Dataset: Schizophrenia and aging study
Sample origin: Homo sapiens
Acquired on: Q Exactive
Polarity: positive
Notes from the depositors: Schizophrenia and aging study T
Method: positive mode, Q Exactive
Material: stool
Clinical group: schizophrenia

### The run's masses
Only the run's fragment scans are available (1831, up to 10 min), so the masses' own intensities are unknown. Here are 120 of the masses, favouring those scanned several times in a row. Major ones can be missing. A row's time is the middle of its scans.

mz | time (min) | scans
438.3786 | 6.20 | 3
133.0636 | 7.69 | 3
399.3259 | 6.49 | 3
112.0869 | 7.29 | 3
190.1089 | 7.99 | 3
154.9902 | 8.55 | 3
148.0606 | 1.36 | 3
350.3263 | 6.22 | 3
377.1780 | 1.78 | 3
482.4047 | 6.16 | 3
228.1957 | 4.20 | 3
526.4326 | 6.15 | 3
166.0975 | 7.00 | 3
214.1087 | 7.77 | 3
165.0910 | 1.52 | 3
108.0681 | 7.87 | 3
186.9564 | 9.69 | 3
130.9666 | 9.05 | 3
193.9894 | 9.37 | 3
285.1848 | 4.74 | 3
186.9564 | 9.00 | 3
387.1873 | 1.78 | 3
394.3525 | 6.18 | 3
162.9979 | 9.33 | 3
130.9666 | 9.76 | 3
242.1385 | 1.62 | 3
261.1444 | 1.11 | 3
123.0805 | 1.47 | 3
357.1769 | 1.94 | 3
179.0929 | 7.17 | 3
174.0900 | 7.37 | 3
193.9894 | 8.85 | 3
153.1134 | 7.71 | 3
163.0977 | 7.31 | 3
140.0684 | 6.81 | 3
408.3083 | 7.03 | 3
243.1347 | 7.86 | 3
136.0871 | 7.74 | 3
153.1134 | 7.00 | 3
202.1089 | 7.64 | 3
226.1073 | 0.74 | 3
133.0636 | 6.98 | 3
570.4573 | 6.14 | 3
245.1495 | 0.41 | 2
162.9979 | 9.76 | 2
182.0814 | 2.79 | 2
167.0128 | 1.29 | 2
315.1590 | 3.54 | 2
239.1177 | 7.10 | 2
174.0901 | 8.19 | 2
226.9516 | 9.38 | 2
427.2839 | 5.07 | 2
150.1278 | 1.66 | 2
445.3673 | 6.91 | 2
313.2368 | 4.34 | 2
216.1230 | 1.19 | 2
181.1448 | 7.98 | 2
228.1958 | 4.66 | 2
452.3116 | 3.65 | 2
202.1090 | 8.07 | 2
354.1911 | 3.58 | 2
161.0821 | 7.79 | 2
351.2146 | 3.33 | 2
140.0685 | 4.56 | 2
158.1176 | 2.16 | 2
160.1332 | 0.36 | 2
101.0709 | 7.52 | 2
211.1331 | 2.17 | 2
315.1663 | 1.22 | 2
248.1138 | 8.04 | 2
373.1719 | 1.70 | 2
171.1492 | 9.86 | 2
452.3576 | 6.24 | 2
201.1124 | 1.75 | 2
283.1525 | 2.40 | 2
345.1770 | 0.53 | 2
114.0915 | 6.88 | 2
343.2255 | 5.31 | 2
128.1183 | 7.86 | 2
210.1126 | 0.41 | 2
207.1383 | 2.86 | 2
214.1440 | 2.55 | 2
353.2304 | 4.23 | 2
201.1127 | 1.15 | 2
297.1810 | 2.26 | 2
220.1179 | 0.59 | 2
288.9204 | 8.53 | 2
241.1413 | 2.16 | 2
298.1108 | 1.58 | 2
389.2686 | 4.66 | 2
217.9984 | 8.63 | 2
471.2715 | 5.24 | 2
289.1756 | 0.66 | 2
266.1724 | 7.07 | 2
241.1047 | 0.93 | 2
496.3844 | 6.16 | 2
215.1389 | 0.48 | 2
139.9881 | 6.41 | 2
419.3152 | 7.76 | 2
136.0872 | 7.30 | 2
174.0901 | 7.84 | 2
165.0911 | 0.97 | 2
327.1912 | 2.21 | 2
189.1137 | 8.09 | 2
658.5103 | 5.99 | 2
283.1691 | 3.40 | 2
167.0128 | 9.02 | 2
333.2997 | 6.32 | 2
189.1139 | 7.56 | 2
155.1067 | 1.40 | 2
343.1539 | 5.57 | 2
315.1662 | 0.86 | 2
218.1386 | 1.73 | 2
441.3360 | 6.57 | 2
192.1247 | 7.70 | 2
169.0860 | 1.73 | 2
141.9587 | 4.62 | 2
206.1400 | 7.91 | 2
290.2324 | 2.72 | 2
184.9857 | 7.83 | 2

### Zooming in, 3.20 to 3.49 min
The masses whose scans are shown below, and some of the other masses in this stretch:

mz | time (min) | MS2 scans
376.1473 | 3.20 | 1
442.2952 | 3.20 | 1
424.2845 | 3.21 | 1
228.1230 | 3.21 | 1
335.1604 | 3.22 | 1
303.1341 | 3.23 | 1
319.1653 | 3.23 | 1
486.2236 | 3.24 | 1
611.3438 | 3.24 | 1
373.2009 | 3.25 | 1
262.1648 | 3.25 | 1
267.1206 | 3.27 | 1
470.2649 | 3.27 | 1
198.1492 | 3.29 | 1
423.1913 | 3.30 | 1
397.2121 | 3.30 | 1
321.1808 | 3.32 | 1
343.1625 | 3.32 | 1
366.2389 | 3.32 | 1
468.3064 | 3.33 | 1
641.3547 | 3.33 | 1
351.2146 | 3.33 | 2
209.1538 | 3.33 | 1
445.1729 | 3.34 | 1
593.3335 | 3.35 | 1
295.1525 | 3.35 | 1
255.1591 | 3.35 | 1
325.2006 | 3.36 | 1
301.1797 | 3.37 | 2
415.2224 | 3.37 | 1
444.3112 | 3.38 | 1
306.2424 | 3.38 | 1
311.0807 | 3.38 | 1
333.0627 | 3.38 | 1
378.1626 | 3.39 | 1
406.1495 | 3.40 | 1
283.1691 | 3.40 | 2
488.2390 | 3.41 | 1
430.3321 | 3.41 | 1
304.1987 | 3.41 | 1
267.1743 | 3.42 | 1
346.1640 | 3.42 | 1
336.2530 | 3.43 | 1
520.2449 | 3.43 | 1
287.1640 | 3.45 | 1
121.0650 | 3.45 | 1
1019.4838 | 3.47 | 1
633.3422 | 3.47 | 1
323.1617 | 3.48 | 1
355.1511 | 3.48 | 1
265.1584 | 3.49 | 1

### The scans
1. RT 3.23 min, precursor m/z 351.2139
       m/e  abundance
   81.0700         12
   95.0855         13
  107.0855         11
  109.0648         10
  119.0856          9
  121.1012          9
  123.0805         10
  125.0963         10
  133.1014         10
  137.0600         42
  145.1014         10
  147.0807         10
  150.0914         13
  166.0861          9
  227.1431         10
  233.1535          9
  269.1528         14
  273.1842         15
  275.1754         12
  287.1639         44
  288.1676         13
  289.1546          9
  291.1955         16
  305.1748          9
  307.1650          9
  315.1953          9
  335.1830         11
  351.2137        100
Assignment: Ion C18H32NaO5+, likely [M+Na]+ of C18H32O5; structure open. This ion alone may not settle the call. (p = 0.73).
Peaks:
351.2137 precursor
335.1830 C17H28NaO5+ (CH4 lost)
291.1955 C18H27O3+
273.1842 C18H25O2+
233.1535 C15H21O2+
227.1431 C16H19O+
147.0807 C10H11O+
145.1014 C11H13+
137.0600 C8H9O2+
133.1014 C10H13+
125.0963 C8H13O+
123.0805 C8H11O+
121.1012 C9H13+
119.0856 C9H11+
109.0648 C7H9O+
107.0855 C8H11+
95.0855 C7H11+
81.0700 C6H9+

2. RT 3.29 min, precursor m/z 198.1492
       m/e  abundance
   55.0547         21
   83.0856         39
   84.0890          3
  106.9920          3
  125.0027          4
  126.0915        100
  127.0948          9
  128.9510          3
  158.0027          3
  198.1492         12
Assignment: Tentative composition C11H20NO2+. (p = 0.66).
Peaks:
198.1492 precursor
126.0915 C7H12NO+ (C4H8O lost)
83.0856 C6H11+
55.0547 C4H7+

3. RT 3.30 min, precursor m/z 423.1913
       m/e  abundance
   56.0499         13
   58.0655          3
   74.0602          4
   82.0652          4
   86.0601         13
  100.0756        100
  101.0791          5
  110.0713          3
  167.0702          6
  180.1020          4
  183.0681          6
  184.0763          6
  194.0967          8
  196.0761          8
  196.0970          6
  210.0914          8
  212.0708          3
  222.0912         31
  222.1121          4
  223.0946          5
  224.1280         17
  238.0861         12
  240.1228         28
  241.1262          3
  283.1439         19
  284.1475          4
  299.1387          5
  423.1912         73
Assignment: [M+H]+ of C24H26N2O5; a weak lead is COc1cc(O)ccc1OCCNCC(O)COc1cccc2[nH]c3ccccc3c12 or something close to it. (p = 0.53). Class: Indoles and derivatives.
Possible structures for C24H26N2O5 [M+H]+ (probability):
COc1cc(O)ccc1OCCNCC(O)COc1cccc2[nH]c3ccccc3c12 0.42
COc1ccc(O)cc1OCCNCC(O)COc1cccc2[nH]c3ccccc3c12 0.21
COc1ccccc1OCCNCC(O)COc1ccc(O)c2[nH]c3ccccc3c12 0.04
other 0.33
Peaks:
423.1912 precursor
299.1387 C17H19N2O3+
283.1439 C17H19N2O2+
240.1228 C12H18NO4+
238.0861 C15H12NO2+
224.1280 C12H18NO3+
222.1121 C12H16NO3+
222.0912 C15H12NO+
210.0914 C14H12NO+
196.0970 C10H14NO3+
196.0761 C13H10NO+
194.0967 C14H12N+
184.0763 C12H10NO+
180.1020 C10H14NO2+
167.0702 C9H11O3+
100.0756 C5H10NO+
86.0601 C4H8NO+
56.0499 C3H6N+

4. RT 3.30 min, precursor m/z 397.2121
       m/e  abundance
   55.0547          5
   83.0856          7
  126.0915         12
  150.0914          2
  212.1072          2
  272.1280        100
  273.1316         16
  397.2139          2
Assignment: Tentative composition C23H29N2O4+. (p = 0.67).
Peaks:
397.2139 precursor
272.1280 C16H18NO3+
126.0915 C7H12NO+
83.0856 C6H11+
55.0547 C4H7+

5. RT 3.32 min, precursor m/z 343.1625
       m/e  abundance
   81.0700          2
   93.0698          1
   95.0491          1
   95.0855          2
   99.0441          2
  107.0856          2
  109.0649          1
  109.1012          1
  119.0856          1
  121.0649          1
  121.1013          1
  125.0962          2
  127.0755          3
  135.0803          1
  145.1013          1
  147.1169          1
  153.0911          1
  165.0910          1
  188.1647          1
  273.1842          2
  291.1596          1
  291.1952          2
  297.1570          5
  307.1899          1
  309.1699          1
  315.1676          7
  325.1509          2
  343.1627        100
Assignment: Tentative composition C17H24N2NaO4+. This scan alone may not settle the call. (p = 0.69).
Peaks:
343.1627 precursor
315.1676 C16H24N2NaO3+ (CO lost)
297.1570 C16H22N2NaO2+ (CH2O2 lost)
291.1596 C17H23O4+ (HN2Na lost)
165.0910 C10H13O2+
153.0911 C9H13O2+
147.1169 C11H15+
145.1013 C11H13+
135.0803 C9H11O+
127.0755 C7H11O2+
125.0962 C8H13O+
121.1013 C9H13+
121.0649 C8H9O+
119.0856 C9H11+
109.1012 C8H13+
109.0649 C7H9O+
107.0856 C8H11+
99.0441 C5H7O2+
95.0855 C7H11+
95.0491 C6H7O+
93.0698 C7H9+
81.0700 C6H9+

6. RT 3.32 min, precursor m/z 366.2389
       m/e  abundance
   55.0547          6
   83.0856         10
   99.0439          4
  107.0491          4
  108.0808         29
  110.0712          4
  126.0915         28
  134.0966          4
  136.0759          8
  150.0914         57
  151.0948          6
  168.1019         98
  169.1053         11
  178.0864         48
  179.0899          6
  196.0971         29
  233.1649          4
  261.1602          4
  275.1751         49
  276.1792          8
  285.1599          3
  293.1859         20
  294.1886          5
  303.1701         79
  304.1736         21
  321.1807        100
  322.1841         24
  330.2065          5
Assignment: Mass differences fit C2H7N to 321.1807, C3H9NO2 to 275.1751. Tentative formulas, best first: C19H32N3O4+, score 0.63. Top candidate: [M+H]+ of C19H31N3O4. Under C19H32N3O4+: assigned ions: 321.1807 C17H25N2O4+, 303.1701 C17H23N2O3+, 293.1859 C16H25N2O3+, 275.1751 C16H23N2O2+, 233.1649 C14H21N2O+, 196.0971 C10H14NO3+, 178.0864 C10H12NO2+, 168.1019 C9H14NO2+, 150.0914 C9H12NO+, 136.0759 C8H10NO+, 134.0966 C9H12N+, 126.0915 C7H12NO+, 110.0712 C5H8N3+, 108.0808 C7H10N+, 99.0439 C5H7O2+, 83.0856 C6H11+, 55.0547 C4H7+.

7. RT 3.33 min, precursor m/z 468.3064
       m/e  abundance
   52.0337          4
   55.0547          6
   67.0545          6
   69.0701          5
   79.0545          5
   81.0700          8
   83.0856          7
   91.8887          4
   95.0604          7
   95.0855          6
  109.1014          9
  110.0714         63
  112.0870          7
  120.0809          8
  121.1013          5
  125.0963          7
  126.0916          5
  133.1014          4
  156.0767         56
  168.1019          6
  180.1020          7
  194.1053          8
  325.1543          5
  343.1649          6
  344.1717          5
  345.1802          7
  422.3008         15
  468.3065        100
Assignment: Ion C24H42N3O6+, likely [M+H]+ of C24H41N3O6; structure open. (p = 0.91).
Peaks:
468.3065 precursor
422.3008 C23H40N3O4+ (CH2O2 lost)
194.1053 C10H14N2O2+•
180.1020 C10H14NO2+
168.1019 C9H14NO2+
156.0767 C6H10N3O2+
133.1014 C10H13+
126.0916 C7H12NO+
125.0963 C8H13O+
121.1013 C9H13+
120.0809 C8H10N+
112.0870 C5H10N3+
110.0714 C5H8N3+
109.1014 C8H13+
95.0855 C7H11+
95.0604 C5H7N2+
83.0856 C6H11+
81.0700 C6H9+
79.0545 C6H7+
69.0701 C5H9+
67.0545 C5H7+
55.0547 C4H7+

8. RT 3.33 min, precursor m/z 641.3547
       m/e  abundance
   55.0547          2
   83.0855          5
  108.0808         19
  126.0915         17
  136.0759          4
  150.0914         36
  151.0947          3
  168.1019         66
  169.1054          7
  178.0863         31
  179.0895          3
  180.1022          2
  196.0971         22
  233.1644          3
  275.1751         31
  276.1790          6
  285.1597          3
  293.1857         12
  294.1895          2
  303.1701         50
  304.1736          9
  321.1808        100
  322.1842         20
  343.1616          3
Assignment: Tentative composition C34H49N4O8+. This ion alone may not settle the call. (p = 0.90).
Peaks:
321.1808 C17H25N2O4+
303.1701 C17H23N2O3+
293.1857 C16H25N2O3+
275.1751 C16H23N2O2+
196.0971 C10H14NO3+
178.0863 C10H12NO2+
168.1019 C9H14NO2+
150.0914 C9H12NO+
126.0915 C7H12NO+
108.0808 C7H10N+
83.0855 C6H11+

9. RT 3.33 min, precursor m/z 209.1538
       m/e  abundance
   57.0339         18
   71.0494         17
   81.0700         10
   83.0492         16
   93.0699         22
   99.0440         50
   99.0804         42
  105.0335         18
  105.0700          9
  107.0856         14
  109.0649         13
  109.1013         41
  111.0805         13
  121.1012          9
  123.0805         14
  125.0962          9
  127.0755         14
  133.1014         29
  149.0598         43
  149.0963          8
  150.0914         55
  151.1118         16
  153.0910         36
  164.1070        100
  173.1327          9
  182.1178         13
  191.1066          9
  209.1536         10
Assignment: Ion C13H21O2+, likely [M+H]+ of C13H20O2; structure open. (p = 0.85).
Peaks:
209.1536 precursor
173.1327 C13H17+ (2 H2O lost)
153.0910 C9H13O2+ (C4H8 lost)
151.1118 C10H15O+ (C3H6O lost)
149.0963 C10H13O+ (C3H8O lost)
133.1014 C10H13+ (C3H8O2 lost)
127.0755 C7H11O2+ (C6H10 lost)
125.0962 C8H13O+ (C5H8O lost)
123.0805 C8H11O+ (C5H10O lost)
121.1012 C9H13+ (C4H8O2 lost)
111.0805 C7H11O+ (C6H10O lost)
109.1013 C8H13+
109.0649 C7H9O+
107.0856 C8H11+
105.0700 C8H9+
105.0335 C7H5O+
99.0804 C6H11O+
99.0440 C5H7O2+
93.0699 C7H9+
83.0492 C5H7O+
81.0700 C6H9+
71.0494 C4H7O+
57.0339 C3H5O+

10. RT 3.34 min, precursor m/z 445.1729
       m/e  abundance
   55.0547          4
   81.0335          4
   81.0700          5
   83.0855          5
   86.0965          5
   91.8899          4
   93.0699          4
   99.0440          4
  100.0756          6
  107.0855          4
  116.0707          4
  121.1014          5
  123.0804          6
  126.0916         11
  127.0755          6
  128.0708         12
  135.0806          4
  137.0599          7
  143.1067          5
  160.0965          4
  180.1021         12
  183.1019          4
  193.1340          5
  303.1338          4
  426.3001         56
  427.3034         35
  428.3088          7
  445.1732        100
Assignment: Elutes with scan 3, and together they fit one molecule, C24H26N2O5, as [M+H]+ there and [M+Na]+ here. So this ion is probably C24H26N2NaO5+.

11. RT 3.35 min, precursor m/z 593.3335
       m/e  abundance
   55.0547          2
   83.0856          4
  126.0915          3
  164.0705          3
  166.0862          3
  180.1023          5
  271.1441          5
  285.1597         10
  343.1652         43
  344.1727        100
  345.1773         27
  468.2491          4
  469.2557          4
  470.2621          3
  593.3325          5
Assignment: Ion C33H45N4O6+, likely [M+H]+ of C33H44N4O6; structure open. (p = 0.73). Class: Tetrapyrroles and derivatives.
Possible structures for C33H44N4O6 [M+H]+ (probability):
CCC1=C(C)C(Cc2[nH]c(C=C3N=C(CC4NC(=O)C(C)C4CC)C(C)=C3CCC(=O)O)c(CCC(=O)O)c2C)NC1=O (in silico) 0.16
other 0.84
Peaks:
593.3325 precursor
468.2491 C26H34N3O5+
344.1727 C19H24N2O4+•
343.1652 C19H23N2O4+
285.1597 C17H21N2O2+
271.1441 C16H19N2O2+
180.1023 C10H14NO2+

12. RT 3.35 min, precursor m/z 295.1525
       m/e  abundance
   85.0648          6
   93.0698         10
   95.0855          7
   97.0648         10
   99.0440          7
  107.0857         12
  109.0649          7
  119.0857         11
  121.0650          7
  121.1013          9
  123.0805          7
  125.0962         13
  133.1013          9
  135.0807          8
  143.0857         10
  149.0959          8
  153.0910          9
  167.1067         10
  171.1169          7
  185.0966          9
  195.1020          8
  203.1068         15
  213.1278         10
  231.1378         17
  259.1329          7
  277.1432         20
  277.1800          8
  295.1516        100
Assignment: Tentative composition C14H24NaO5+. This ion alone may not settle the call. (p = 0.79).
Peaks:
295.1516 precursor
203.1068 C13H15O2+
195.1020 C11H15O3+
185.0966 C13H13O+
171.1169 C13H15+
167.1067 C10H15O2+
153.0910 C9H13O2+
149.0959 C10H13O+
143.0857 C11H11+
135.0807 C9H11O+
133.1013 C10H13+
125.0962 C8H13O+
123.0805 C8H11O+
121.1013 C9H13+
121.0650 C8H9O+
119.0857 C9H11+
109.0649 C7H9O+
107.0857 C8H11+
99.0440 C5H7O2+
97.0648 C6H9O+
95.0855 C7H11+
93.0698 C7H9+
85.0648 C5H9O+

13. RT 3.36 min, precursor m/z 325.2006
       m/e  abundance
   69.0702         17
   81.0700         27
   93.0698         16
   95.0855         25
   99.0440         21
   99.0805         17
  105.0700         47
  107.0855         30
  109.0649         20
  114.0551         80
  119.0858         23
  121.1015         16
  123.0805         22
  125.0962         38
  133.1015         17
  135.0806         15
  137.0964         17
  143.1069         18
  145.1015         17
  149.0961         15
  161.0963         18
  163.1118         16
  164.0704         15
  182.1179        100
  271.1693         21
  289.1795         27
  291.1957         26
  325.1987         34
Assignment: Tentative composition C18H29O5+. This ion alone may not settle the call. (p = 0.68).
Peaks:
325.1987 precursor
289.1795 C18H25O3+ (2 H2O lost)
271.1693 C18H23O2+ (3 H2O lost)
163.1118 C11H15O+
161.0963 C11H13O+
149.0961 C10H13O+
145.1015 C11H13+
143.1069 C8H15O2+
137.0964 C9H13O+
135.0806 C9H11O+
133.1015 C10H13+
125.0962 C8H13O+
123.0805 C8H11O+
121.1015 C9H13+
119.0858 C9H11+
109.0649 C7H9O+
107.0855 C8H11+
105.0700 C8H9+
99.0805 C6H11O+
99.0440 C5H7O2+
95.0855 C7H11+
93.0698 C7H9+
81.0700 C6H9+
69.0702 C5H9+

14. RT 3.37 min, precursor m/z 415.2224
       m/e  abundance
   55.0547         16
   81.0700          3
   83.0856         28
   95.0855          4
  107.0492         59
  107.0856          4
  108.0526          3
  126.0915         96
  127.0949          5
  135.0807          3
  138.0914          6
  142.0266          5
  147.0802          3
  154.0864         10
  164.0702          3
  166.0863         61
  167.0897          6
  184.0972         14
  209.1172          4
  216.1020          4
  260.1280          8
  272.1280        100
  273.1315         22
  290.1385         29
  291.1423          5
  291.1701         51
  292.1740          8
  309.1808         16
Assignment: Ion C23H31N2O5+, likely [M+H]+ of C23H30N2O5; structure open. (p = 0.72).
Peaks:
309.1808 C16H25N2O4+
291.1701 C16H23N2O3+
290.1385 C16H20NO4+
272.1280 C16H18NO3+
260.1280 C15H18NO3+
216.1020 C13H14NO2+
209.1172 C12H17O3+
184.0972 C9H14NO3+
166.0863 C9H12NO2+
154.0864 C8H12NO2+
138.0914 C8H12NO+
126.0915 C7H12NO+
107.0492 C7H7O+
83.0856 C6H11+
55.0547 C4H7+

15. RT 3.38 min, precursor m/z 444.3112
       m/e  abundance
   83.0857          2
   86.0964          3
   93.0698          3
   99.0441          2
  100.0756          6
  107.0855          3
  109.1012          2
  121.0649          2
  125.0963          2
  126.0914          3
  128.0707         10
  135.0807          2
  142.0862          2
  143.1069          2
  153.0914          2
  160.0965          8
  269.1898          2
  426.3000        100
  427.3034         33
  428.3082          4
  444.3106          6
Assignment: Ion C27H42NO4+, likely [M+H]+ of C27H41NO4; structure open. (p = 0.89).
Peaks:
444.3106 precursor
426.3000 C27H40NO3+ (H2O lost)
160.0965 C7H14NO3+
128.0707 C6H10NO2+
100.0756 C5H10NO+

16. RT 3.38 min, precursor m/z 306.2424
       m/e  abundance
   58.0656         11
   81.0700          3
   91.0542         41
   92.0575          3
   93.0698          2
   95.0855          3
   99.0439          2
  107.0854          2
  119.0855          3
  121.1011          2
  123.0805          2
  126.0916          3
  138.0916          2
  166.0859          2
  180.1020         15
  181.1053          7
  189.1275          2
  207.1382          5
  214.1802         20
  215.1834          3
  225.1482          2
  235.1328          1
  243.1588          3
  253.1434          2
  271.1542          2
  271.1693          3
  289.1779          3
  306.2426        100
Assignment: Tentative composition C19H32NO2+. This scan alone may not settle the call. (p = 0.84).
Peaks:
306.2426 precursor
214.1802 C12H24NO2+ (C7H8 lost)
207.1382 C13H19O2+ (C6H13N lost)
180.1020 C10H14NO2+
166.0859 C9H12NO2+
138.0916 C8H12NO+
126.0916 C7H12NO+
123.0805 C8H11O+
121.1011 C9H13+
119.0855 C9H11+
99.0439 C5H7O2+
95.0855 C7H11+
93.0698 C7H9+
91.0542 C7H7+
81.0700 C6H9+
58.0656 C3H8N+

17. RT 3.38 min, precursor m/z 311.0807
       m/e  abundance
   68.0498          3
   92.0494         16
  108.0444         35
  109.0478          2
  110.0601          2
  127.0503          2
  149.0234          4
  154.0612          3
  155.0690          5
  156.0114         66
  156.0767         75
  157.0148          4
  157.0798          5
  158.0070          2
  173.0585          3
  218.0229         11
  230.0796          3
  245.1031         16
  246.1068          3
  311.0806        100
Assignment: Putatively Sulfadimethoxine (C12H14N4O4S, [M+H]+): COc1cc(NS(=O)(=O)c2ccc(N)cc2)nc(OC)n1 Ambiguous: Sulfadoxine (COc1ncnc(NS(=O)(=O)c2ccc(N)cc2)c1OC) fits too. Belongs to Benzene and substituted derivatives.
Peaks:
311.0806 precursor
245.1031 C12H13N4O2+ (H2O2S lost)
218.0229 C6H8N3O4S+ (C6H7N lost)
156.0767 C6H10N3O2+
156.0114 C6H6NO2S+
154.0612 C6H8N3O2+
127.0503 C5H7N2O2+
110.0601 C6H8NO+
108.0444 C6H6NO+
92.0494 C6H6N+

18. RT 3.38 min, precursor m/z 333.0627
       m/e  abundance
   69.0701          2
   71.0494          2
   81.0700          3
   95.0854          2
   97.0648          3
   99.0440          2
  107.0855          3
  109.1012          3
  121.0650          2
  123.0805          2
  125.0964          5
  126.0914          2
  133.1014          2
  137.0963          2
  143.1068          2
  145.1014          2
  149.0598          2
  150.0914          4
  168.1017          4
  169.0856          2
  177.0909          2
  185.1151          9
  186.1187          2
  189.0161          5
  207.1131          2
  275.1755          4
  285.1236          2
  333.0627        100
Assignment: Elutes with scan 17, and the two masses fit one molecule, C12H14N4O4S, as [M+H]+ there and [M+Na]+ here. So this ion is probably C12H14N4NaO4S+.
Peaks:
333.0627 precursor
189.0161 C8H6NaO4+
169.0856 C9H13O3+
168.1017 C9H14NO2+
150.0914 C9H12NO+
149.0598 C9H9O2+
137.0963 C9H13O+
133.1014 C10H13+
126.0914 C7H12NO+
125.0964 C8H13O+
123.0805 C8H11O+
121.0650 C8H9O+
109.1012 C8H13+
107.0855 C8H11+
99.0440 C5H7O2+
97.0648 C6H9O+
95.0854 C7H11+
81.0700 C6H9+
71.0494 C4H7O+
69.0701 C5H9+

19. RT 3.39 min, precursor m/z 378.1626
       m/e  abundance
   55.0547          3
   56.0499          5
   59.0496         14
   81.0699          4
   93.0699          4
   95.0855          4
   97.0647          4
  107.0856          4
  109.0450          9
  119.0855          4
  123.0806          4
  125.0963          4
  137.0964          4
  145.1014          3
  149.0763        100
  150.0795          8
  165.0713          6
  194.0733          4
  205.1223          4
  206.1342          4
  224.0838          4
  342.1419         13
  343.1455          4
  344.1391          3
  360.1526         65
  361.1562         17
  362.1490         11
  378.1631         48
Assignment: [M+H]+ of C21H25ClFNO2: Reduced haloperidol, OC(CCCN1CCC(O)(c2ccc(Cl)cc2)CC1)c1ccc(F)cc1. (p = 0.96). Class: Piperidines.
Possible structures for C21H25ClFNO2 [M+H]+ (probability):
Reduced haloperidol, OC(CCCN1CCC(O)(c2ccc(Cl)cc2)CC1)c1ccc(F)cc1 0.96
other 0.04
Peaks:
378.1631 precursor
360.1526 C21H24ClFNO+ (H2O lost)
342.1419 C21H22ClFN+ (2 H2O lost)
194.0733 C11H13ClN+
165.0713 C10H10FO+
149.0763 C10H10F+
123.0806 C8H11O+
119.0855 C9H11+
109.0450 C7H6F+ fluorobenzyl
107.0856 C8H11+
95.0855 C7H11+
93.0699 C7H9+
59.0496 C3H7O+
56.0499 C3H6N+

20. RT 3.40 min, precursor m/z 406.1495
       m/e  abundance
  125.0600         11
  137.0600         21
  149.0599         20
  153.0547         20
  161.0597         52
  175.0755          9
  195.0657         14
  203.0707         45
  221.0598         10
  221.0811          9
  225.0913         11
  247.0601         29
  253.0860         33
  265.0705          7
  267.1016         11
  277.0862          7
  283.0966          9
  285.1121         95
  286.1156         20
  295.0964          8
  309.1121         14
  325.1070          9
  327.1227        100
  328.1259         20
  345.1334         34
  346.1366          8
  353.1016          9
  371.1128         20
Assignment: Ion C20H24NO8+, likely [M+NH4]+ of C20H20O8; structure open. (p = 0.94).
Possible structures for C20H20O8 [M+NH4]+ (probability):
COc1cc(C2Oc3c(OC)cc(CCC(=O)O)cc3C2C(=O)O)ccc1O (in silico) 0.09
COc1cc(C2C(C(=O)O)C(c3ccc(O)c(OC)c3)C2C(=O)O)ccc1O 0.06
other 0.85
Peaks:
371.1128 C20H19O7+ (H2O + NH3 lost)
353.1016 C20H17O6+ (2 H2O + NH3 lost)
345.1334 C19H21O6+ (CH3NO2 lost)
327.1227 C19H19O5+ (CH5NO3 lost)
325.1070 C19H17O5+
309.1121 C19H17O4+
295.0964 C18H15O4+
285.1121 C17H17O4+
283.0966 C17H15O4+
277.0862 C18H13O3+
267.1016 C17H15O3+
265.0705 C13H13O6+
253.0860 C16H13O3+
247.0601 C13H11O5+
225.0913 C15H13O2+
221.0811 C12H13O4+
221.0598 C15H9O2+
203.0707 C12H11O3+
195.0657 C10H11O4+
175.0755 C11H11O2+
161.0597 C10H9O2+
153.0547 C8H9O3+
149.0599 C9H9O2+
137.0600 C8H9O2+
125.0600 C7H9O2+

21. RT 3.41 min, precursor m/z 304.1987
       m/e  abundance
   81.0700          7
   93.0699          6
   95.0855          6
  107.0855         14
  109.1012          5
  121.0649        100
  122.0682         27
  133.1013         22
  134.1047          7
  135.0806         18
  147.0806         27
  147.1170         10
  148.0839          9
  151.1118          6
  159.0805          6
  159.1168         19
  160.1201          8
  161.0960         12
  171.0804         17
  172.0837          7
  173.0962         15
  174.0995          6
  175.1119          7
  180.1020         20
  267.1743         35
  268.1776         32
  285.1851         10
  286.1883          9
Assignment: Mass differences fit 2 H2O to 268.1776. Low-mass fragments fit 151.1118 C10H15O+, 147.1170 C11H15+, 135.0806 C9H11O+, 133.1013 C10H13+, 121.0649 C8H9O+, 109.1012 C8H13+, 107.0855 C8H11+, 95.0855 C7H11+, 93.0699 C7H9+, 81.0700 C6H9+.

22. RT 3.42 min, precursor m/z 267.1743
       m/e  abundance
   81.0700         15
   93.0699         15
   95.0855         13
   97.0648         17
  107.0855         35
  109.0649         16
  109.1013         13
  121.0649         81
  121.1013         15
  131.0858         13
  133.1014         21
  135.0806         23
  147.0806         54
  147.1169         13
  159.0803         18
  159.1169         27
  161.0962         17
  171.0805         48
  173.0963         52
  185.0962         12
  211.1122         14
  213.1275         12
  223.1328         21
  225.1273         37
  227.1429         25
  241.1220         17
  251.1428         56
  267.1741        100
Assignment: Ion formula C19H23O+; adduct and structure open. (p = 1.00).
Peaks:
267.1741 precursor
251.1428 C18H19O+ (CH4 lost)
227.1429 C16H19O+ (C3H4 lost)
225.1273 C16H17O+ (C3H6 lost)
213.1275 C15H17O+ (C4H6 lost)
211.1122 C15H15O+ (C4H8 lost)
185.0962 C13H13O+ (C6H10 lost)
173.0963 C12H13O+ (C7H10 lost)
171.0805 C12H11O+ (C7H12 lost)
161.0962 C11H13O+
159.1169 C12H15+
159.0803 C11H11O+
147.1169 C11H15+
147.0806 C10H11O+
135.0806 C9H11O+
133.1014 C10H13+
131.0858 C10H11+
121.1013 C9H13+
121.0649 C8H9O+
109.1013 C8H13+
109.0649 C7H9O+
107.0855 C8H11+
97.0648 C6H9O+
95.0855 C7H11+
93.0699 C7H9+
81.0700 C6H9+

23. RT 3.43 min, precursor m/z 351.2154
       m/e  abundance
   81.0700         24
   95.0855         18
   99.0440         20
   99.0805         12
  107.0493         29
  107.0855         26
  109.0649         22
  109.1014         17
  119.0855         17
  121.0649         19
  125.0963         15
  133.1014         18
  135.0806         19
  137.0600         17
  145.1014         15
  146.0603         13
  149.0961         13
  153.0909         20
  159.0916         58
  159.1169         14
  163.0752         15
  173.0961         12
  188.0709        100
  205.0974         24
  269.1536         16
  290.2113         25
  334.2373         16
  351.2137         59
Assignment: Low-mass fragments fit 159.1169 C12H15+, 159.0916 C10H11N2+, 149.0961 C10H13O+, 145.1014 C11H13+, 137.0600 C8H9O2+, 135.0806 C9H11O+, 133.1014 C10H13+, 125.0963 C8H13O+, 121.0649 C8H9O+, 119.0855 C9H11+, 109.1014 C8H13+, 109.0649 C7H9O+, 107.0855 C8H11+, 107.0493 C7H7O+, 99.0805 C6H11O+, 99.0440 C5H7O2+, 95.0855 C7H11+, 81.0700 C6H9+. Often a marker: 159.0916 (tryptophan immonium); isomers are possible.

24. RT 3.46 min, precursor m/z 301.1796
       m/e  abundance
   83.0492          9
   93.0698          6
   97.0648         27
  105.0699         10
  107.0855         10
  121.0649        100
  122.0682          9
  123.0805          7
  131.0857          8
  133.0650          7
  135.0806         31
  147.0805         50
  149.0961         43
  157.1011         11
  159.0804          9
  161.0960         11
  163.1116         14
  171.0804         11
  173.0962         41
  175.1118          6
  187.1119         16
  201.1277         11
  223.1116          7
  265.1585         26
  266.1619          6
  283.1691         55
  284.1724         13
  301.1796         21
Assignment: Ion formula C19H25O3+; adduct and structure open. (p = 1.00).
Peaks:
301.1796 precursor
283.1691 C19H23O2+ (H2O lost)
265.1585 C19H21O+ (2 H2O lost)
223.1116 C16H15O+
201.1277 C14H17O+
187.1119 C13H15O+
175.1118 C12H15O+
173.0962 C12H13O+
171.0804 C12H11O+
163.1116 C11H15O+
161.0960 C11H13O+
159.0804 C11H11O+
157.1011 C12H13+
149.0961 C10H13O+
147.0805 C10H11O+
135.0806 C9H11O+
133.0650 C9H9O+
131.0857 C10H11+
123.0805 C8H11O+
121.0649 C8H9O+
107.0855 C8H11+
105.0699 C8H9+
97.0648 C6H9O+
93.0698 C7H9+
83.0492 C5H7O+

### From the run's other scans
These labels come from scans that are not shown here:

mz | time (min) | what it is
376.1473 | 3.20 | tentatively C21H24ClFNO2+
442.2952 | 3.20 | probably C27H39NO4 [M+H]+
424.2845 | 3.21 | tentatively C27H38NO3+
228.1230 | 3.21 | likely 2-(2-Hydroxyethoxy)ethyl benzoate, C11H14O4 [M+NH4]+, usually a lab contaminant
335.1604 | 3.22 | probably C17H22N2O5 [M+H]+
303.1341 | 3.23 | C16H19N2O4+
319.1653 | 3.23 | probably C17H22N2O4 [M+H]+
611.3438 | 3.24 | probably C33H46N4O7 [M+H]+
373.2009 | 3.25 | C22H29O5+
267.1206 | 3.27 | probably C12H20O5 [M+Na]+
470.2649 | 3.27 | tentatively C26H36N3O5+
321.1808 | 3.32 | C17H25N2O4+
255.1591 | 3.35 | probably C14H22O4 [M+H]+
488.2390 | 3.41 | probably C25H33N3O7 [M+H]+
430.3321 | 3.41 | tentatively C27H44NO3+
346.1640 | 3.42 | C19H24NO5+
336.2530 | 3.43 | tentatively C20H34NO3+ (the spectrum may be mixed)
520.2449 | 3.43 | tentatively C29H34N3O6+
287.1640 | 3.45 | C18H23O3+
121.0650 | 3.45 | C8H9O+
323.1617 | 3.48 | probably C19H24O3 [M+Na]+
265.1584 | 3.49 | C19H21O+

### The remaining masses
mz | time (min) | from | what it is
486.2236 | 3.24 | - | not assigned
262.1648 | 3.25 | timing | probably [M+NH4]+ of the molecule that gives 267.1206 (C12H20O5)
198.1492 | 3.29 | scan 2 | tentatively C11H20NO2+
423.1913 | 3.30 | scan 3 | tentatively COc1cc(O)ccc1OCCNCC(O)COc1cccc2[nH]c3ccccc3c12 or an isomer, C24H26N2O5 [M+H]+
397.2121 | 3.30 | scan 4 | tentatively C23H29N2O4+
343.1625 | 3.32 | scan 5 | tentatively C17H24N2NaO4+
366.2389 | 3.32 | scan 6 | not assigned
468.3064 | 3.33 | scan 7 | probably C24H41N3O6 [M+H]+
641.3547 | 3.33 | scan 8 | tentatively C34H49N4O8+
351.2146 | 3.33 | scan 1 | probably C18H32O5 [M+Na]+
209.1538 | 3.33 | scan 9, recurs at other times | probably C13H20O2 [M+H]+ (perhaps background, or a peak's tail)
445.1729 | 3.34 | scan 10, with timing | probably [M+Na]+ of the molecule that gives 423.1913 (C24H26N2O5)
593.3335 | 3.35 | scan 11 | probably C33H44N4O6 [M+H]+
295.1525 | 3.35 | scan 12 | tentatively C14H24NaO5+
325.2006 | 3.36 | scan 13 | tentatively C18H29O5+
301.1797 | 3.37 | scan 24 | C19H25O3+
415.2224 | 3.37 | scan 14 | probably C23H30N2O5 [M+H]+
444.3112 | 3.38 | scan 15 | probably C27H41NO4 [M+H]+
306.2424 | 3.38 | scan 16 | tentatively C19H32NO2+
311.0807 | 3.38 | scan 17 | putatively Sulfadimethoxine or an isomer, C12H14N4O4S [M+H]+, often an added standard
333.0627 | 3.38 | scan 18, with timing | probably [M+Na]+ of the molecule that gives 311.0807 (putatively Sulfadimethoxine or an isomer), often an added standard
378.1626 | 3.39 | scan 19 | Reduced haloperidol, C21H25ClFNO2 [M+H]+
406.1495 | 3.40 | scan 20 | probably C20H20O8 [M+NH4]+
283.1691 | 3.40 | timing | probably [M+H-H2O]+ of the molecule that gives 323.1617 (C19H24O3)
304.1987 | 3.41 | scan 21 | not assigned
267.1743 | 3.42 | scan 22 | C19H23O+
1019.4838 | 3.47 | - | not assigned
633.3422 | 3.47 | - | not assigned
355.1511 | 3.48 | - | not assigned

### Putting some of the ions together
- At 3.27 min, 2 masses probably come from one molecule, C12H20O5: 267.1206 [M+Na]+ and 262.1648 [M+NH4]+.
- At 3.30 min, 2 masses probably come from one molecule, tentatively COc1cc(O)ccc1OCCNCC(O)COc1cccc2[nH]c3ccccc3c12 or an isomer (C24H26N2O5): 423.1913 [M+H]+ and 445.1729 [M+Na]+.
- At 3.38 min, 2 masses probably come from one molecule, putatively Sulfadimethoxine or an isomer (C12H14N4O4S), often an added standard: 311.0807 [M+H]+ and 333.0627 [M+Na]+.
- At 3.48 min, 2 masses probably come from one molecule, C19H24O3: 323.1617 [M+Na]+ and 283.1691 [M+H-H2O]+.